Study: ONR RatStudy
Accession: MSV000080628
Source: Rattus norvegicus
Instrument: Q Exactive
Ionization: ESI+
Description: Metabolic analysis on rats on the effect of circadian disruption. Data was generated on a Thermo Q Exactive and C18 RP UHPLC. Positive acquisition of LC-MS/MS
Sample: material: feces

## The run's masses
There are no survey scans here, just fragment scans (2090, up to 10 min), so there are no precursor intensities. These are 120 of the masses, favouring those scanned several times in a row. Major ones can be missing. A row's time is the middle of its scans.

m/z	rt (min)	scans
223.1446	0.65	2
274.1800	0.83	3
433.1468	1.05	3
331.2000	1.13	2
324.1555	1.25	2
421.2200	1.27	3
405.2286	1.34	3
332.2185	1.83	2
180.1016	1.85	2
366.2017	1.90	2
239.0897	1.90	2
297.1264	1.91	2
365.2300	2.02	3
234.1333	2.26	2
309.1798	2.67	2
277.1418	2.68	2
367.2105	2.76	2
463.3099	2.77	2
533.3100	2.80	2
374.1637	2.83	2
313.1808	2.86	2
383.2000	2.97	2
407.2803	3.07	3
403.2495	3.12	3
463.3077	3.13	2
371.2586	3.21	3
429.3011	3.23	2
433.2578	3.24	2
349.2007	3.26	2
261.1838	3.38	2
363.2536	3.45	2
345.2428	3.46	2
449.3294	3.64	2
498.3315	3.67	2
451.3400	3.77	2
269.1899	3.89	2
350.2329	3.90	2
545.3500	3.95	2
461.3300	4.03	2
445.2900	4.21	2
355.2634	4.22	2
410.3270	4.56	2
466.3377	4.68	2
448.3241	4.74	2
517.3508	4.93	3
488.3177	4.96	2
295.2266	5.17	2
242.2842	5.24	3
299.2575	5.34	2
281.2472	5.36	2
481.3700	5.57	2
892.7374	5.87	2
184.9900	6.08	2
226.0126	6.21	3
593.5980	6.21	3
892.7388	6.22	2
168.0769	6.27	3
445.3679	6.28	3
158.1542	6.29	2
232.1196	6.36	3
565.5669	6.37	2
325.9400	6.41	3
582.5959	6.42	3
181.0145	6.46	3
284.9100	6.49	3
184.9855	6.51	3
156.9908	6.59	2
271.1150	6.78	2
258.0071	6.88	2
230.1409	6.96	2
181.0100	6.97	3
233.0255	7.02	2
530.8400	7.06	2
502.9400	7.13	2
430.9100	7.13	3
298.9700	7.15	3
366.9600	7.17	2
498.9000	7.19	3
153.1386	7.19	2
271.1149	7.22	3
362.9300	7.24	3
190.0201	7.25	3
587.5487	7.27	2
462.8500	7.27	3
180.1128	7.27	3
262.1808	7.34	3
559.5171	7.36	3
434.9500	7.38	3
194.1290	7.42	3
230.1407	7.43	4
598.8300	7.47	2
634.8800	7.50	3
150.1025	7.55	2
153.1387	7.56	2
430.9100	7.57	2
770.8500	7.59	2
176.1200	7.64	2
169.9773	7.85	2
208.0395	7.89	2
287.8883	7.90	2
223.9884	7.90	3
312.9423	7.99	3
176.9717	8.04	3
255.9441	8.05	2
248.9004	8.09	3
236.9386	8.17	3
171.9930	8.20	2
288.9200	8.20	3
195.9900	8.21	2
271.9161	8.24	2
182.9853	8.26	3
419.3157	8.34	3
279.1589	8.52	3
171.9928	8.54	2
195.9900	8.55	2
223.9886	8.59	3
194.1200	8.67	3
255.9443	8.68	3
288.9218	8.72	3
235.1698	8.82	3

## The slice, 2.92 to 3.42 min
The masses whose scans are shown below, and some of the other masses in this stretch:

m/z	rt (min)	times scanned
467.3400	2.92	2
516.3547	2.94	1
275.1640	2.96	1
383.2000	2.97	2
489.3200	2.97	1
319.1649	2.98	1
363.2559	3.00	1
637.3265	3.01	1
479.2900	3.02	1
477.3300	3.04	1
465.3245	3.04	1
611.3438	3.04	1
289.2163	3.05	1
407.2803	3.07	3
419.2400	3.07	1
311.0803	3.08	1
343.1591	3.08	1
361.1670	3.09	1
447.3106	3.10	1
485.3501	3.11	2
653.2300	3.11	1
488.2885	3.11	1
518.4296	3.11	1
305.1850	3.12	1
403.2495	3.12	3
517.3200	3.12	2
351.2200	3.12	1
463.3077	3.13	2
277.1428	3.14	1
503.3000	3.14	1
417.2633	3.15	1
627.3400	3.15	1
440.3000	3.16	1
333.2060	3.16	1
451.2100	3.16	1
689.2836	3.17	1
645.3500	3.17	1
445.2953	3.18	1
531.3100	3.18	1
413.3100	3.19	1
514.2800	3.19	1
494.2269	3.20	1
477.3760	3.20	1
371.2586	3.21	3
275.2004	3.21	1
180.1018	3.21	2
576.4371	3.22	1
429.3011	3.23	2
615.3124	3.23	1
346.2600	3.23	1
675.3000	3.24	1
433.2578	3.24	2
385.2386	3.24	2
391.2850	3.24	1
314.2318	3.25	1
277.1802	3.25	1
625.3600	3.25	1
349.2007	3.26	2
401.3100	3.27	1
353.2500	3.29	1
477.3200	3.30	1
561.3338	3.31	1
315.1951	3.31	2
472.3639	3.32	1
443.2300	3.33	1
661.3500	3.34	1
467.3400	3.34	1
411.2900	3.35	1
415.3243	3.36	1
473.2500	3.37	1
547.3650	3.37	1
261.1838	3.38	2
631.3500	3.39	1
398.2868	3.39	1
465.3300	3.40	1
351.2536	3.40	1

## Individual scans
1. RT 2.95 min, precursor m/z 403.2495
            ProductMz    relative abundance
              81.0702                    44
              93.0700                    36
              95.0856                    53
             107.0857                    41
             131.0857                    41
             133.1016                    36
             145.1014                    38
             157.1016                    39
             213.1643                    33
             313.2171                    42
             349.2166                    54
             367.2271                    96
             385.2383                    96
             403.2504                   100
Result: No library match. Formula: undetermined. Neutral losses: H2O to 385.2383, 2 H2O to 367.2271, 3 H2O to 349.2166. Low-mass fragments fit 157.1016 C12H13+, 145.1014 C11H13+, 133.1016 C10H13+, 131.0857 C10H11+, 107.0857 C8H11+, 95.0856 C7H11+, 93.0700 C7H9+, 81.0702 C6H9+.

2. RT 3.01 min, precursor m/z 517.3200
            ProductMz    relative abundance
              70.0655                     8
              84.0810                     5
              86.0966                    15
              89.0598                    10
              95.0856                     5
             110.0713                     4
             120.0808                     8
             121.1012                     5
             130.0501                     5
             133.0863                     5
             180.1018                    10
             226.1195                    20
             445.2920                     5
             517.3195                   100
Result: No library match. Formula: undetermined. Low-mass fragments fit 130.0501 C5H8NO3+, 120.0808 C8H10N+, 95.0856 C7H11+, 89.0598 C4H9O2+, 86.0966 C5H12N+, 84.0810 C5H10N+, 70.0655 C4H8N+. Often a marker: 120.0808 (phenylalanine immonium), 89.0598 (polyethylene glycol unit), 86.0966 (leucine or isoleucine immonium); isomers are possible.

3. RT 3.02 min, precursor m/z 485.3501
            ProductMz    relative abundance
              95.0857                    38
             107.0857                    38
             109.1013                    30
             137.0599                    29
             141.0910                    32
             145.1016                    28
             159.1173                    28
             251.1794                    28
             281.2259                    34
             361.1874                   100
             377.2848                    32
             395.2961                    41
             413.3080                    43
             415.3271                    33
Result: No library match. Formula: undetermined. Low-mass fragments fit 159.1173 C12H15+, 145.1016 C11H13+, 109.1013 C8H13+, 107.0857 C8H11+, 95.0857 C7H11+.

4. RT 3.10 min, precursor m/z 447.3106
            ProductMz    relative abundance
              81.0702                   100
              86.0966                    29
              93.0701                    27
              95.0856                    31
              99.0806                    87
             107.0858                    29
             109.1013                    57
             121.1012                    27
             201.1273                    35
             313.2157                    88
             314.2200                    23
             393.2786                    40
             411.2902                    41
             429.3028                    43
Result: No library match. Formula: undetermined. Neutral losses: H2O to 429.3028, 2 H2O to 411.2902, 3 H2O to 393.2786. Low-mass fragments fit 109.1013 C8H13+, 107.0858 C8H11+, 95.0856 C7H11+, 93.0701 C7H9+, 86.0966 C5H12N+, 81.0702 C6H9+. Often a marker: 86.0966 (leucine or isoleucine immonium); isomers are possible.

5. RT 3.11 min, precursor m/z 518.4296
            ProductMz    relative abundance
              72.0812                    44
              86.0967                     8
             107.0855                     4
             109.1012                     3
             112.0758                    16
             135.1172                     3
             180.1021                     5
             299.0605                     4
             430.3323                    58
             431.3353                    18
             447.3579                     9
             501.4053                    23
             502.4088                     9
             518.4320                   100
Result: Ion C31H56N3O3+, likely [M+H]+ of C31H55N3O3; structure open. (p = 0.94). Likely class: Steroids and steroid derivatives.
Annotated peaks:
72.0812 C4H10N+
86.0967 C5H12N+
107.0855 C8H11+
109.1012 C8H13+
112.0758 C6H10NO+
135.1172 C10H15+
180.1021 C10H14NO2+
430.3323 C27H44NO3+ loss of C4H12N2
447.3579 C27H47N2O3+ loss of C4H9N
501.4053 C31H53N2O3+ loss of NH3
518.4320 precursor

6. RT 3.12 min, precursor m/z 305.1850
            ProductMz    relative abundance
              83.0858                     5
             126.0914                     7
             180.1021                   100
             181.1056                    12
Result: Tentative composition C17H25N2O3+. A better scan would help confirm this. (p = 0.71).
Annotated peaks:
83.0858 C6H11+
126.0914 C7H12NO+ loss of C10H13NO2
180.1021 C10H14NO2+ loss of C7H11NO

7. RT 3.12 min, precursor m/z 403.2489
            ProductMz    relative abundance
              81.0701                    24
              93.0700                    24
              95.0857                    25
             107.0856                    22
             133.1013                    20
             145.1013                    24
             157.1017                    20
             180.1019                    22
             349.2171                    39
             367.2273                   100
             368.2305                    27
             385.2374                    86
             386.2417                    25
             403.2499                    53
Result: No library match. Formula: undetermined. Neutral losses: H2O to 385.2374, 2 H2O to 367.2273, 3 H2O to 349.2171. Low-mass fragments fit 157.1017 C12H13+, 145.1013 C11H13+, 133.1013 C10H13+, 107.0856 C8H11+, 95.0857 C7H11+, 93.0700 C7H9+, 81.0701 C6H9+.

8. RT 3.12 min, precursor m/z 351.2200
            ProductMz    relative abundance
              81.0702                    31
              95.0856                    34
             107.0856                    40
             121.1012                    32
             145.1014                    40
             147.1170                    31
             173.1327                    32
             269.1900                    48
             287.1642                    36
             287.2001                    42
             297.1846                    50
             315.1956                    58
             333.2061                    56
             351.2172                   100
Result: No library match. Formula: undetermined. Low-mass fragments fit 173.1327 C13H17+, 147.1170 C11H15+, 145.1014 C11H13+, 107.0856 C8H11+, 95.0856 C7H11+, 81.0702 C6H9+.

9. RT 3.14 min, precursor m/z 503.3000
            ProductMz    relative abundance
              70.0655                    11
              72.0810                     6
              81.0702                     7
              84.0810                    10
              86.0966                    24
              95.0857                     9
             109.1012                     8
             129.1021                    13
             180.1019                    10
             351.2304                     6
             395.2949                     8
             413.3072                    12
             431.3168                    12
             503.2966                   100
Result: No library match. Formula: undetermined. Low-mass fragments fit 109.1012 C8H13+, 95.0857 C7H11+, 86.0966 C5H12N+, 84.0810 C5H10N+, 81.0702 C6H9+, 72.0810 C4H10N+, 70.0655 C4H8N+. Often a marker: 86.0966 (leucine or isoleucine immonium), 84.0810 (lysine or pipecolate immonium), 70.0655 (proline immonium); isomers are possible.

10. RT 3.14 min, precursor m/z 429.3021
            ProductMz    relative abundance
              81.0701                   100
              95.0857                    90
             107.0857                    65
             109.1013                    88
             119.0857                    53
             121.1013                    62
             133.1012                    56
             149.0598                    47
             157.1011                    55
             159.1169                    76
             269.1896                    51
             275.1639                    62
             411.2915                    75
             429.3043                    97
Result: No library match. Formula: undetermined. Neutral losses: H2O to 411.2915. Low-mass fragments fit 159.1169 C12H15+, 157.1011 C12H13+, 133.1012 C10H13+, 119.0857 C9H11+, 109.1013 C8H13+, 107.0857 C8H11+, 95.0857 C7H11+, 81.0701 C6H9+.

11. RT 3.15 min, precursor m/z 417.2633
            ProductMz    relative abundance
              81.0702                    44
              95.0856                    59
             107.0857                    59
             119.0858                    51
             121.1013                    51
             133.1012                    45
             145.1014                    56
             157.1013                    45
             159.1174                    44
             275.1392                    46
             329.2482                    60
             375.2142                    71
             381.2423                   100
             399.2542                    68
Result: Composition C25H37O5+; not identified further. A better scan would help confirm this. (p = 0.97).
Annotated peaks:
81.0702 C6H9+
95.0856 C7H11+
107.0857 C8H11+
119.0858 C9H11+
133.1012 C10H13+
145.1014 C11H13+
157.1013 C12H13+
159.1174 C12H15+
329.2482 C22H33O2+ loss of C3H4O3
375.2142 C22H31O5+ loss of C3H6
381.2423 C25H33O3+ loss of 2 H2O
399.2542 C25H35O4+ loss of H2O

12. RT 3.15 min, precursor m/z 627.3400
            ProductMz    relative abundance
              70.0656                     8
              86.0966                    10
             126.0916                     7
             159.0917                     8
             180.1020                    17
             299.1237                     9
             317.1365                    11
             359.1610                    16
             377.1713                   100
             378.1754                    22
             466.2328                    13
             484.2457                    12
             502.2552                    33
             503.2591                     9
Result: Tentative composition C33H47N4O8+. (p = 0.63).
Annotated peaks:
70.0656 C4H8N+
86.0966 C5H12N+
126.0916 C7H12NO+
159.0917 C10H11N2+
180.1020 C10H14NO2+
299.1237 C13H19N2O6+
359.1610 C19H23N2O5+
377.1713 C19H25N2O6+
466.2328 C26H32N3O5+ loss of C7H15NO3
502.2552 C26H36N3O7+ loss of C7H11NO

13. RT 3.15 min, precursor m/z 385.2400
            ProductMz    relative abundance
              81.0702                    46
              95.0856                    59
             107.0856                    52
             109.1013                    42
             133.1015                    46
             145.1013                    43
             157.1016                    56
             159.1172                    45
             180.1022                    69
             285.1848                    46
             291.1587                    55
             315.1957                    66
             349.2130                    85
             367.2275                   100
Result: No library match. Formula: undetermined. Low-mass fragments fit 159.1172 C12H15+, 157.1016 C12H13+, 145.1013 C11H13+, 133.1015 C10H13+, 109.1013 C8H13+, 107.0856 C8H11+, 95.0856 C7H11+, 81.0702 C6H9+.

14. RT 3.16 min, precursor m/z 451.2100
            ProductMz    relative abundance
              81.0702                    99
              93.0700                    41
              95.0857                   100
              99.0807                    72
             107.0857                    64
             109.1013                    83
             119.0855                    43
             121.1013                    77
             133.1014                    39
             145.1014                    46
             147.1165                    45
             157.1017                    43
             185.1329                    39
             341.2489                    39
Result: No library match. Formula: undetermined. Low-mass fragments fit 157.1017 C12H13+, 147.1165 C11H15+, 145.1014 C11H13+, 133.1014 C10H13+, 119.0855 C9H11+, 109.1013 C8H13+, 107.0857 C8H11+, 95.0857 C7H11+, 93.0700 C7H9+, 81.0702 C6H9+.

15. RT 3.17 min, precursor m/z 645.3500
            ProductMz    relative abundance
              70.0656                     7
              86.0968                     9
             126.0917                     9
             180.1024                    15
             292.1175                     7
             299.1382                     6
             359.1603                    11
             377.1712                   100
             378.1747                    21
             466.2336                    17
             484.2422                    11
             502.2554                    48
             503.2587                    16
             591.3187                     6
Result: Ion C33H49N4O9+, likely [M+H]+ of C33H48N4O9; structure open. (p = 0.76).
Annotated peaks:
70.0656 C4H8N+
86.0968 C5H12N+
126.0917 C7H12NO+
180.1024 C10H14NO2+
292.1175 C15H18NO5+
299.1382 C17H19N2O3+
359.1603 C19H23N2O5+
377.1712 C19H25N2O6+
466.2336 C26H32N3O5+ loss of C7H17NO4
502.2554 C26H36N3O7+ loss of C7H13NO2
591.3187 C33H43N4O6+ loss of 3 H2O

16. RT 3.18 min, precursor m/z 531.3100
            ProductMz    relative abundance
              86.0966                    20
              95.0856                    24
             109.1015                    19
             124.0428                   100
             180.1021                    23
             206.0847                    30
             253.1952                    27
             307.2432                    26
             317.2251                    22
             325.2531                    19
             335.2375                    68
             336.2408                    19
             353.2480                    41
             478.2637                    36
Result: Tentatively CC(C=CC(=O)NCCS(=O)(=O)O)C1CCC2C3C(O)C(O)C4CC(O)CCC4(C)C3CCC12C or a related isomer (C26H43NO7S, [M+NH4]+). (p = 0.58). Likely class: Steroids and steroid derivatives.
Annotated peaks:
86.0966 C5H12N+
95.0856 C7H11+
109.1015 C8H13+
124.0428 C3H10NO2S+
180.1021 C10H14NO2+
206.0847 C8H16NO3S+
253.1952 C19H25+
325.2531 C23H33O+
478.2637 C26H40NO5S+ loss of 2 H2O + NH3
Candidates for C26H43NO7S [M+NH4]+, with the chance of each:
CC(C=CC(=O)NCCS(=O)(=O)O)C1CCC2C3C(O)C(O)C4CC(O)CCC4(C)C3CCC12C (0.43)
not listed (0.57)

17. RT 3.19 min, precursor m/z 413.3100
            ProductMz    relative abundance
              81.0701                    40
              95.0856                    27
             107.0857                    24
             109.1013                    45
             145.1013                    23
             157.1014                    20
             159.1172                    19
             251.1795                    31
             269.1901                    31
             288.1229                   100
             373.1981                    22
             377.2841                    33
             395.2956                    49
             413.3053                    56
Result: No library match. Formula: undetermined. Low-mass fragments fit 159.1172 C12H15+, 157.1014 C12H13+, 145.1013 C11H13+, 109.1013 C8H13+, 107.0857 C8H11+, 95.0856 C7H11+, 81.0701 C6H9+.

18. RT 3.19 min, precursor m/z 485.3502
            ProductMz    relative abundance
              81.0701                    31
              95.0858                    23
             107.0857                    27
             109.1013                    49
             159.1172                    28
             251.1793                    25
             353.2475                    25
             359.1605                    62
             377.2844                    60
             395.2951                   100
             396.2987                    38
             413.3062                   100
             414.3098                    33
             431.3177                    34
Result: Tentative composition C27H49O7+. (p = 0.59).
Annotated peaks:
81.0701 C6H9+
95.0858 C7H11+
107.0857 C8H11+
109.1013 C8H13+
159.1172 C12H15+
251.1793 C19H23+
353.2475 C24H33O2+
395.2951 C27H39O2+
413.3062 C27H41O3+
431.3177 C27H43O4+ loss of 3 H2O

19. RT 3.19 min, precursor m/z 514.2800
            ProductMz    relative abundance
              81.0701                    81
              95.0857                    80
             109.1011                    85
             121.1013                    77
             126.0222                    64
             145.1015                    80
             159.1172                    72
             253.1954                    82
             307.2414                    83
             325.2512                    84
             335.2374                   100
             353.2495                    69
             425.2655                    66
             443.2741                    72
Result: Elutes with scan 16, and together they fit one molecule, C26H43NO7S, as [M+NH4]+ there and [M+H]+ here. So this ion is probably C26H44NO7S+.
Annotated peaks:
81.0701 C6H9+
95.0857 C7H11+
109.1011 C8H13+
126.0222 C2H8NO3S+
145.1015 C11H13+
159.1172 C12H15+
253.1954 C19H25+
307.2414 C23H31+
325.2512 C23H33O+
335.2374 C24H31O+
Candidates for C26H43NO7S [M+H]+, with the chance of each:
CC(=CCC(=O)NCCS(=O)(=O)O)C1CCC2C3C(O)C(O)C4CC(O)CCC4(C)C3CCC12C (in silico) (0.16)
not listed (0.84)

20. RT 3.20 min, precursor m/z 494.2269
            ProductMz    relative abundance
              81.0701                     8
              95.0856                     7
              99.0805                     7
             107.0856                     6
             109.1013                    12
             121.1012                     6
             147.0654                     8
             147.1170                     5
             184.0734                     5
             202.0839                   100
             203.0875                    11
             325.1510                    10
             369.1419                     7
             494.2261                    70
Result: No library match. Formula: undetermined. Low-mass fragments fit 147.1170 C11H15+, 109.1013 C8H13+, 107.0856 C8H11+, 95.0856 C7H11+, 81.0701 C6H9+.

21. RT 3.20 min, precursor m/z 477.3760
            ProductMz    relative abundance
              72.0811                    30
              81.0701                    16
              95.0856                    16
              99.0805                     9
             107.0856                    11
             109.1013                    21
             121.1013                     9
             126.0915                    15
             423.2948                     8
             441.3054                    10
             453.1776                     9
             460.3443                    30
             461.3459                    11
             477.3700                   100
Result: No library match. Formula: undetermined. Low-mass fragments fit 109.1013 C8H13+, 107.0856 C8H11+, 95.0856 C7H11+, 81.0701 C6H9+, 72.0811 C4H10N+.

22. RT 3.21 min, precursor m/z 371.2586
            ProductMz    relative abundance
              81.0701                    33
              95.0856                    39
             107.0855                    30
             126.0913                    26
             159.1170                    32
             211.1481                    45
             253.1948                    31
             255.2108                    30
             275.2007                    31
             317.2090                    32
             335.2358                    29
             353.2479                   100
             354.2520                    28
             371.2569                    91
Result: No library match. Formula: undetermined. Neutral losses: H2O to 353.2479. Low-mass fragments fit 159.1170 C12H15+, 107.0855 C8H11+, 95.0856 C7H11+, 81.0701 C6H9+.

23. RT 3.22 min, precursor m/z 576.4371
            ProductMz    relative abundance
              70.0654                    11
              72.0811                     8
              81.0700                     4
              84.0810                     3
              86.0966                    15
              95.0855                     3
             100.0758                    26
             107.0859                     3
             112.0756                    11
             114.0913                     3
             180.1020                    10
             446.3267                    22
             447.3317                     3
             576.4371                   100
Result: Ion C33H58N3O5+, likely [M+H]+ of C33H57N3O5; structure open. (p = 0.71).
Annotated peaks:
70.0654 C4H8N+
72.0811 C4H10N+
81.0700 C6H9+
84.0810 C5H10N+
86.0966 C5H12N+
95.0855 C7H11+
100.0758 C5H10NO+
107.0859 C8H11+
112.0756 C6H10NO+
114.0913 C6H12NO+
180.1020 C10H14NO2+
446.3267 C27H44NO4+ loss of C6H14N2O
576.4371 precursor
Candidates for C33H57N3O5 [M+H]+, with the chance of each:
CC(=O)NCCCCNCCCNC(=O)CCC(C)C1CCC2C3C(O)CC4CC(O)CCC4(C)C3CC(=O)C12C (in silico) (0.07)
CC(=O)NCCCNCCCCNC(=O)CCC(C)C1CCC2C3C(O)CC4CC(O)CCC4(C)C3CC(=O)C12C (in silico) (0.03)
not listed (0.90)

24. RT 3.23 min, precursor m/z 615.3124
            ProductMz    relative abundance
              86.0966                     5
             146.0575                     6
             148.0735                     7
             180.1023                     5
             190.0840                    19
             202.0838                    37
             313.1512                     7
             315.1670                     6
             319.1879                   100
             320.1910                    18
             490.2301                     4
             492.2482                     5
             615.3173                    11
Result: Ion C33H44N4NaO6+, likely [M+Na]+ of C33H44N4O6; structure open. (p = 0.85).
Annotated peaks:
86.0966 C5H12N+
146.0575 C7H9NNaO+
148.0735 C7H11NNaO+
180.1023 C10H14NO2+
190.0840 C9H13NNaO2+
490.2301 C26H33N3NaO5+ loss of C7H11NO
615.3173 precursor
Candidates for C33H44N4O6 [M+Na]+, with the chance of each:
Urobilinogen, CCC1=C(C)C(Cc2[nH]c(Cc3[nH]c(CC4NC(=O)C(C)=C4CC)c(C)c3CCC(=O)O)c(CCC(=O)O)c2C)NC1=O (0.50)
CCC1=C(C)C(Cc2[nH]c(Cc3[nH]c(CC4NC(=O)C(CC)=C4C)c(C)c3CCC(=O)O)c(CCC(=O)O)c2C)NC1=O (0.06)
not listed (0.44)

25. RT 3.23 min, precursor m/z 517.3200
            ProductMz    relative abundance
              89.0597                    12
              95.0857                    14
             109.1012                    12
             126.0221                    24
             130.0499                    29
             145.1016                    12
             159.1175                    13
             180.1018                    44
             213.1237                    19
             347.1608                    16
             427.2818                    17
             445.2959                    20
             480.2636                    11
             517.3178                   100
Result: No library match. Formula: undetermined. Low-mass fragments fit 159.1175 C12H15+, 145.1016 C11H13+, 130.0499 C5H8NO3+, 109.1012 C8H13+, 95.0857 C7H11+, 89.0597 C4H9O2+. Often a marker: 89.0597 (polyethylene glycol unit); isomers are possible.

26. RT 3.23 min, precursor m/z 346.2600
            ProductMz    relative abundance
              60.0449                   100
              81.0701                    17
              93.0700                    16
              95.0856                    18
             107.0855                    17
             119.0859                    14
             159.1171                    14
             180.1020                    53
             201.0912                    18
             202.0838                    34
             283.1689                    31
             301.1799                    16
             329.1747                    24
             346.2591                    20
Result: Tentative composition C18H36NO5+. A better scan would help confirm this. (p = 0.87).
Annotated peaks:
60.0449 C2H6NO+
81.0701 C6H9+
93.0700 C7H9+
95.0856 C7H11+
107.0855 C8H11+
119.0859 C9H11+
159.1171 C12H15+
180.1020 C10H14NO2+
346.2591 precursor

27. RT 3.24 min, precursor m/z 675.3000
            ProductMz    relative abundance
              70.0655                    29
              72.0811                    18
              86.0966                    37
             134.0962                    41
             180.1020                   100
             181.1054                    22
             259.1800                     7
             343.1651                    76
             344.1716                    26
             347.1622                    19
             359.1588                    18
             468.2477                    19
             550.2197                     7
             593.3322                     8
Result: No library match. Tentative formulas, best first: C37H47N4O4S2+, score 0.09. Low-mass fragments fit 134.0962 C9H12N+, 86.0966 C5H12N+, 72.0811 C4H10N+, 70.0655 C4H8N+. Often a marker: 86.0966 (leucine or isoleucine immonium), 70.0655 (proline immonium); isomers are possible.

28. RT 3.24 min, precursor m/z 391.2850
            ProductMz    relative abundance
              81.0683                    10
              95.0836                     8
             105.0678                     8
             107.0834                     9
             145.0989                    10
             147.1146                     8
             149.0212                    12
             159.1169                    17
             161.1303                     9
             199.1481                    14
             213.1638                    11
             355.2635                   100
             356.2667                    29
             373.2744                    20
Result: Ion C24H39O4+, likely [M+H]+ of C24H38O4; structure open. (p = 0.76). Likely class: Steroids and steroid derivatives. A better scan would help confirm this.
Annotated peaks:
159.1169 C12H15+
199.1481 C15H19+ loss of C9H20O4
213.1638 C16H21+ loss of C8H18O4
355.2635 C24H35O2+ loss of 2 H2O
373.2744 C24H37O3+ loss of H2O
Candidates for C24H38O4 [M+H]+, with the chance of each:
CC(CCC(=O)O)C1CCC2C3CC(=O)C4CC(O)CCC4(C)C3CCC12C (0.08)
3beta,7beta-Dihydroxychol-5-en-24-oic Acid, CC(CCC(=O)O)C1CCC2C3C(O)C=C4CC(O)CCC4(C)C3CCC12C (0.05)
not listed (0.87)

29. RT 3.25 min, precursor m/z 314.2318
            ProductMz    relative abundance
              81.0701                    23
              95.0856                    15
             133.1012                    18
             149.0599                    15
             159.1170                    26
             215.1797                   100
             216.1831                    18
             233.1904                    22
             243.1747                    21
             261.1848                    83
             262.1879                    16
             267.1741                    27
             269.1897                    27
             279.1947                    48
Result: Ion C17H32NO4+, likely [M+NH4]+ of C17H28O4; structure open. (p = 0.87).
Annotated peaks:
81.0701 C6H9+
95.0856 C7H11+
133.1012 C10H13+
149.0599 C9H9O2+
159.1170 C12H15+
215.1797 C16H23+
233.1904 C16H25O+
243.1747 C17H23O+
261.1848 C17H25O2+ loss of 2 H2O + NH3
279.1947 C17H27O3+ loss of H2O + NH3

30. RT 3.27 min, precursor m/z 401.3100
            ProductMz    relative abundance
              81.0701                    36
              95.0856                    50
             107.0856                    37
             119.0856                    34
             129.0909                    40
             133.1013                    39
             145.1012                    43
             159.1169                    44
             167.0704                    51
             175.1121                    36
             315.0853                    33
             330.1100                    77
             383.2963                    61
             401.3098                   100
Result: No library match. Formula: undetermined. Low-mass fragments fit 159.1169 C12H15+, 145.1012 C11H13+, 133.1013 C10H13+, 119.0856 C9H11+, 107.0856 C8H11+, 95.0856 C7H11+, 81.0701 C6H9+.

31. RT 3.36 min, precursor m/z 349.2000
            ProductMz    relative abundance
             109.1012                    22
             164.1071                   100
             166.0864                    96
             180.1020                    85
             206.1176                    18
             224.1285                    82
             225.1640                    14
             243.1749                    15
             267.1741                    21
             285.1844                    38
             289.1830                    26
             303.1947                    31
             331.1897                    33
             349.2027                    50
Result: Tentative composition C20H29O5+. Much of the strong signal is not assigned to this ion.

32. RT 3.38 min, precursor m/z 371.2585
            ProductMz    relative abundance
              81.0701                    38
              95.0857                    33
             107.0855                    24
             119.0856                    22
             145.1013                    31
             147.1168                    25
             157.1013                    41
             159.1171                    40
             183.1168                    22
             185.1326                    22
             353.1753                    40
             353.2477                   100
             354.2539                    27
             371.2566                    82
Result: Ion C24H35O3+, likely [M+H-2H2O]+ of C24H38O5; structure open. (p = 0.77). Likely class: Steroids and steroid derivatives.
Annotated peaks:
81.0701 C6H9+
95.0857 C7H11+
107.0855 C8H11+
119.0856 C9H11+
145.1013 C11H13+
147.1168 C11H15+
157.1013 C12H13+
159.1171 C12H15+
183.1168 C14H15+ loss of C10H20O3
185.1326 C14H17+ loss of C10H18O3
353.2477 C24H33O2+ loss of H2O
371.2566 precursor
Candidates for C24H38O5 [M+H-2H2O]+, with the chance of each:
CC(CCC(=O)O)C1CCC2C3C(=CC(O)C12C)C1(C)CCC(O)CC1CC3O (0.12)
CC(CCC(=O)O)C1CCC2C3C(=O)C(O)C4CC(O)CCC4(C)C3CCC12C (0.10)
CC(CCC(=O)O)C1CCC2C3C(O)C=C4CC(O)CCC4(C)C3C(O)CC12C (0.03)
not listed (0.75)

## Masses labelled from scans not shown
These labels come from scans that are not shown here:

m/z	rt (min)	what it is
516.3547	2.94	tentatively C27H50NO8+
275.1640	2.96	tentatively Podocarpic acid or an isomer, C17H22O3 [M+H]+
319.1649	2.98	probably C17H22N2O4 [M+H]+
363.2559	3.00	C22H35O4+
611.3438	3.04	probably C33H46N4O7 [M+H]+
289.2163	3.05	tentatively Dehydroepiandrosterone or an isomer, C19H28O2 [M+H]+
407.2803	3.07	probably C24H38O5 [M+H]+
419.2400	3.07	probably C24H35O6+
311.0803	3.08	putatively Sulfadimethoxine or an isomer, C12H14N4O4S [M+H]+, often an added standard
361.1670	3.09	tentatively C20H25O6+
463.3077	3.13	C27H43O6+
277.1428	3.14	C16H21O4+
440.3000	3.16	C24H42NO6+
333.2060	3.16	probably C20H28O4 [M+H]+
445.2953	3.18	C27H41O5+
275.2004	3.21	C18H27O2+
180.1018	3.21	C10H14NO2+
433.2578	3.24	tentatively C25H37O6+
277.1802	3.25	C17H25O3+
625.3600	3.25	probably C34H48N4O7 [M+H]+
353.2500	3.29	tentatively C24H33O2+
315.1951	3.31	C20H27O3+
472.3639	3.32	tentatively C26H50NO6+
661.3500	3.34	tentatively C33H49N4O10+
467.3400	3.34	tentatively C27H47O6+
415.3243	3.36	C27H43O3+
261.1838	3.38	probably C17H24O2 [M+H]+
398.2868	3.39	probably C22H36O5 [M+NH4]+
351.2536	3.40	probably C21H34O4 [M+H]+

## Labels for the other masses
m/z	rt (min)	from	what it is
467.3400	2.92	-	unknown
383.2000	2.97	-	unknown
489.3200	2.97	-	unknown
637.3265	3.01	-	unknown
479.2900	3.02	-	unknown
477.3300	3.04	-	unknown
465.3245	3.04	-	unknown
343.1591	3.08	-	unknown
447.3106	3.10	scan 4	unknown
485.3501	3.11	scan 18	tentatively C27H49O7+
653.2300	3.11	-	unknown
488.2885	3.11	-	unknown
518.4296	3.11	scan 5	probably C31H55N3O3 [M+H]+
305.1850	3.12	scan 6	tentatively C17H25N2O3+
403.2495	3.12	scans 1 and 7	unknown
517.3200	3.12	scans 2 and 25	unknown
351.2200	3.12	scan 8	unknown
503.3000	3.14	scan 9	unknown
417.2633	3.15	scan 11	probably C25H37O5+
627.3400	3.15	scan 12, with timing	probably [M+H-H2O]+ of the molecule that gives 645.3500 (C33H48N4O9)
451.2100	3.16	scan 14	unknown
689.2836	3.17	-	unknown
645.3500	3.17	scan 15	probably C33H48N4O9 [M+H]+
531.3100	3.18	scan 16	tentatively CC(C=CC(=O)NCCS(=O)(=O)O)C1CCC2C3C(O)C(O)C4CC(O)CCC4(C)C3CCC12C or an isomer, C26H43NO7S [M+NH4]+
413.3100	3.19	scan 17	unknown
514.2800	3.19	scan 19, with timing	probably [M+H]+ of the molecule that gives 531.3100 (C26H43NO7S)
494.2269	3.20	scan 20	unknown
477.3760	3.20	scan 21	unknown
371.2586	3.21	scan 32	probably C24H38O5 [M+H-2H2O]+
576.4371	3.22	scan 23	probably C33H57N3O5 [M+H]+
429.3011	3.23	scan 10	unknown
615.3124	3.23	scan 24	probably C33H44N4O6 [M+Na]+
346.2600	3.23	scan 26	tentatively C18H36NO5+
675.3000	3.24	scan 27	unknown
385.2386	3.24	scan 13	unknown
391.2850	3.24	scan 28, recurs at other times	probably C24H38O4 [M+H]+ (perhaps background, or a peak's tail)
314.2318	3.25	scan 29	probably C17H28O4 [M+NH4]+
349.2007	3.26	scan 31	tentatively C20H29O5+ (the spectrum may be mixed)
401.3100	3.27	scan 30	unknown
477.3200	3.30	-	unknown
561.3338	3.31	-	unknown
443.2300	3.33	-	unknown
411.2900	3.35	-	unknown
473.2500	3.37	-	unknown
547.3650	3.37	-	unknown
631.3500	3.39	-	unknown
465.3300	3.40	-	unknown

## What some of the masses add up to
- At 3.17 min, 2 masses probably come from one molecule, C33H48N4O9: 645.3500 [M+H]+ and 627.3400 [M+H-H2O]+.
- At 3.18 min, 2 masses probably come from one molecule, tentatively CC(C=CC(=O)NCCS(=O)(=O)O)C1CCC2C3C(O)C(O)C4CC(O)CCC4(C)C3CCC12C or an isomer (C26H43NO7S): 531.3100 [M+NH4]+ and 514.2800 [M+H]+.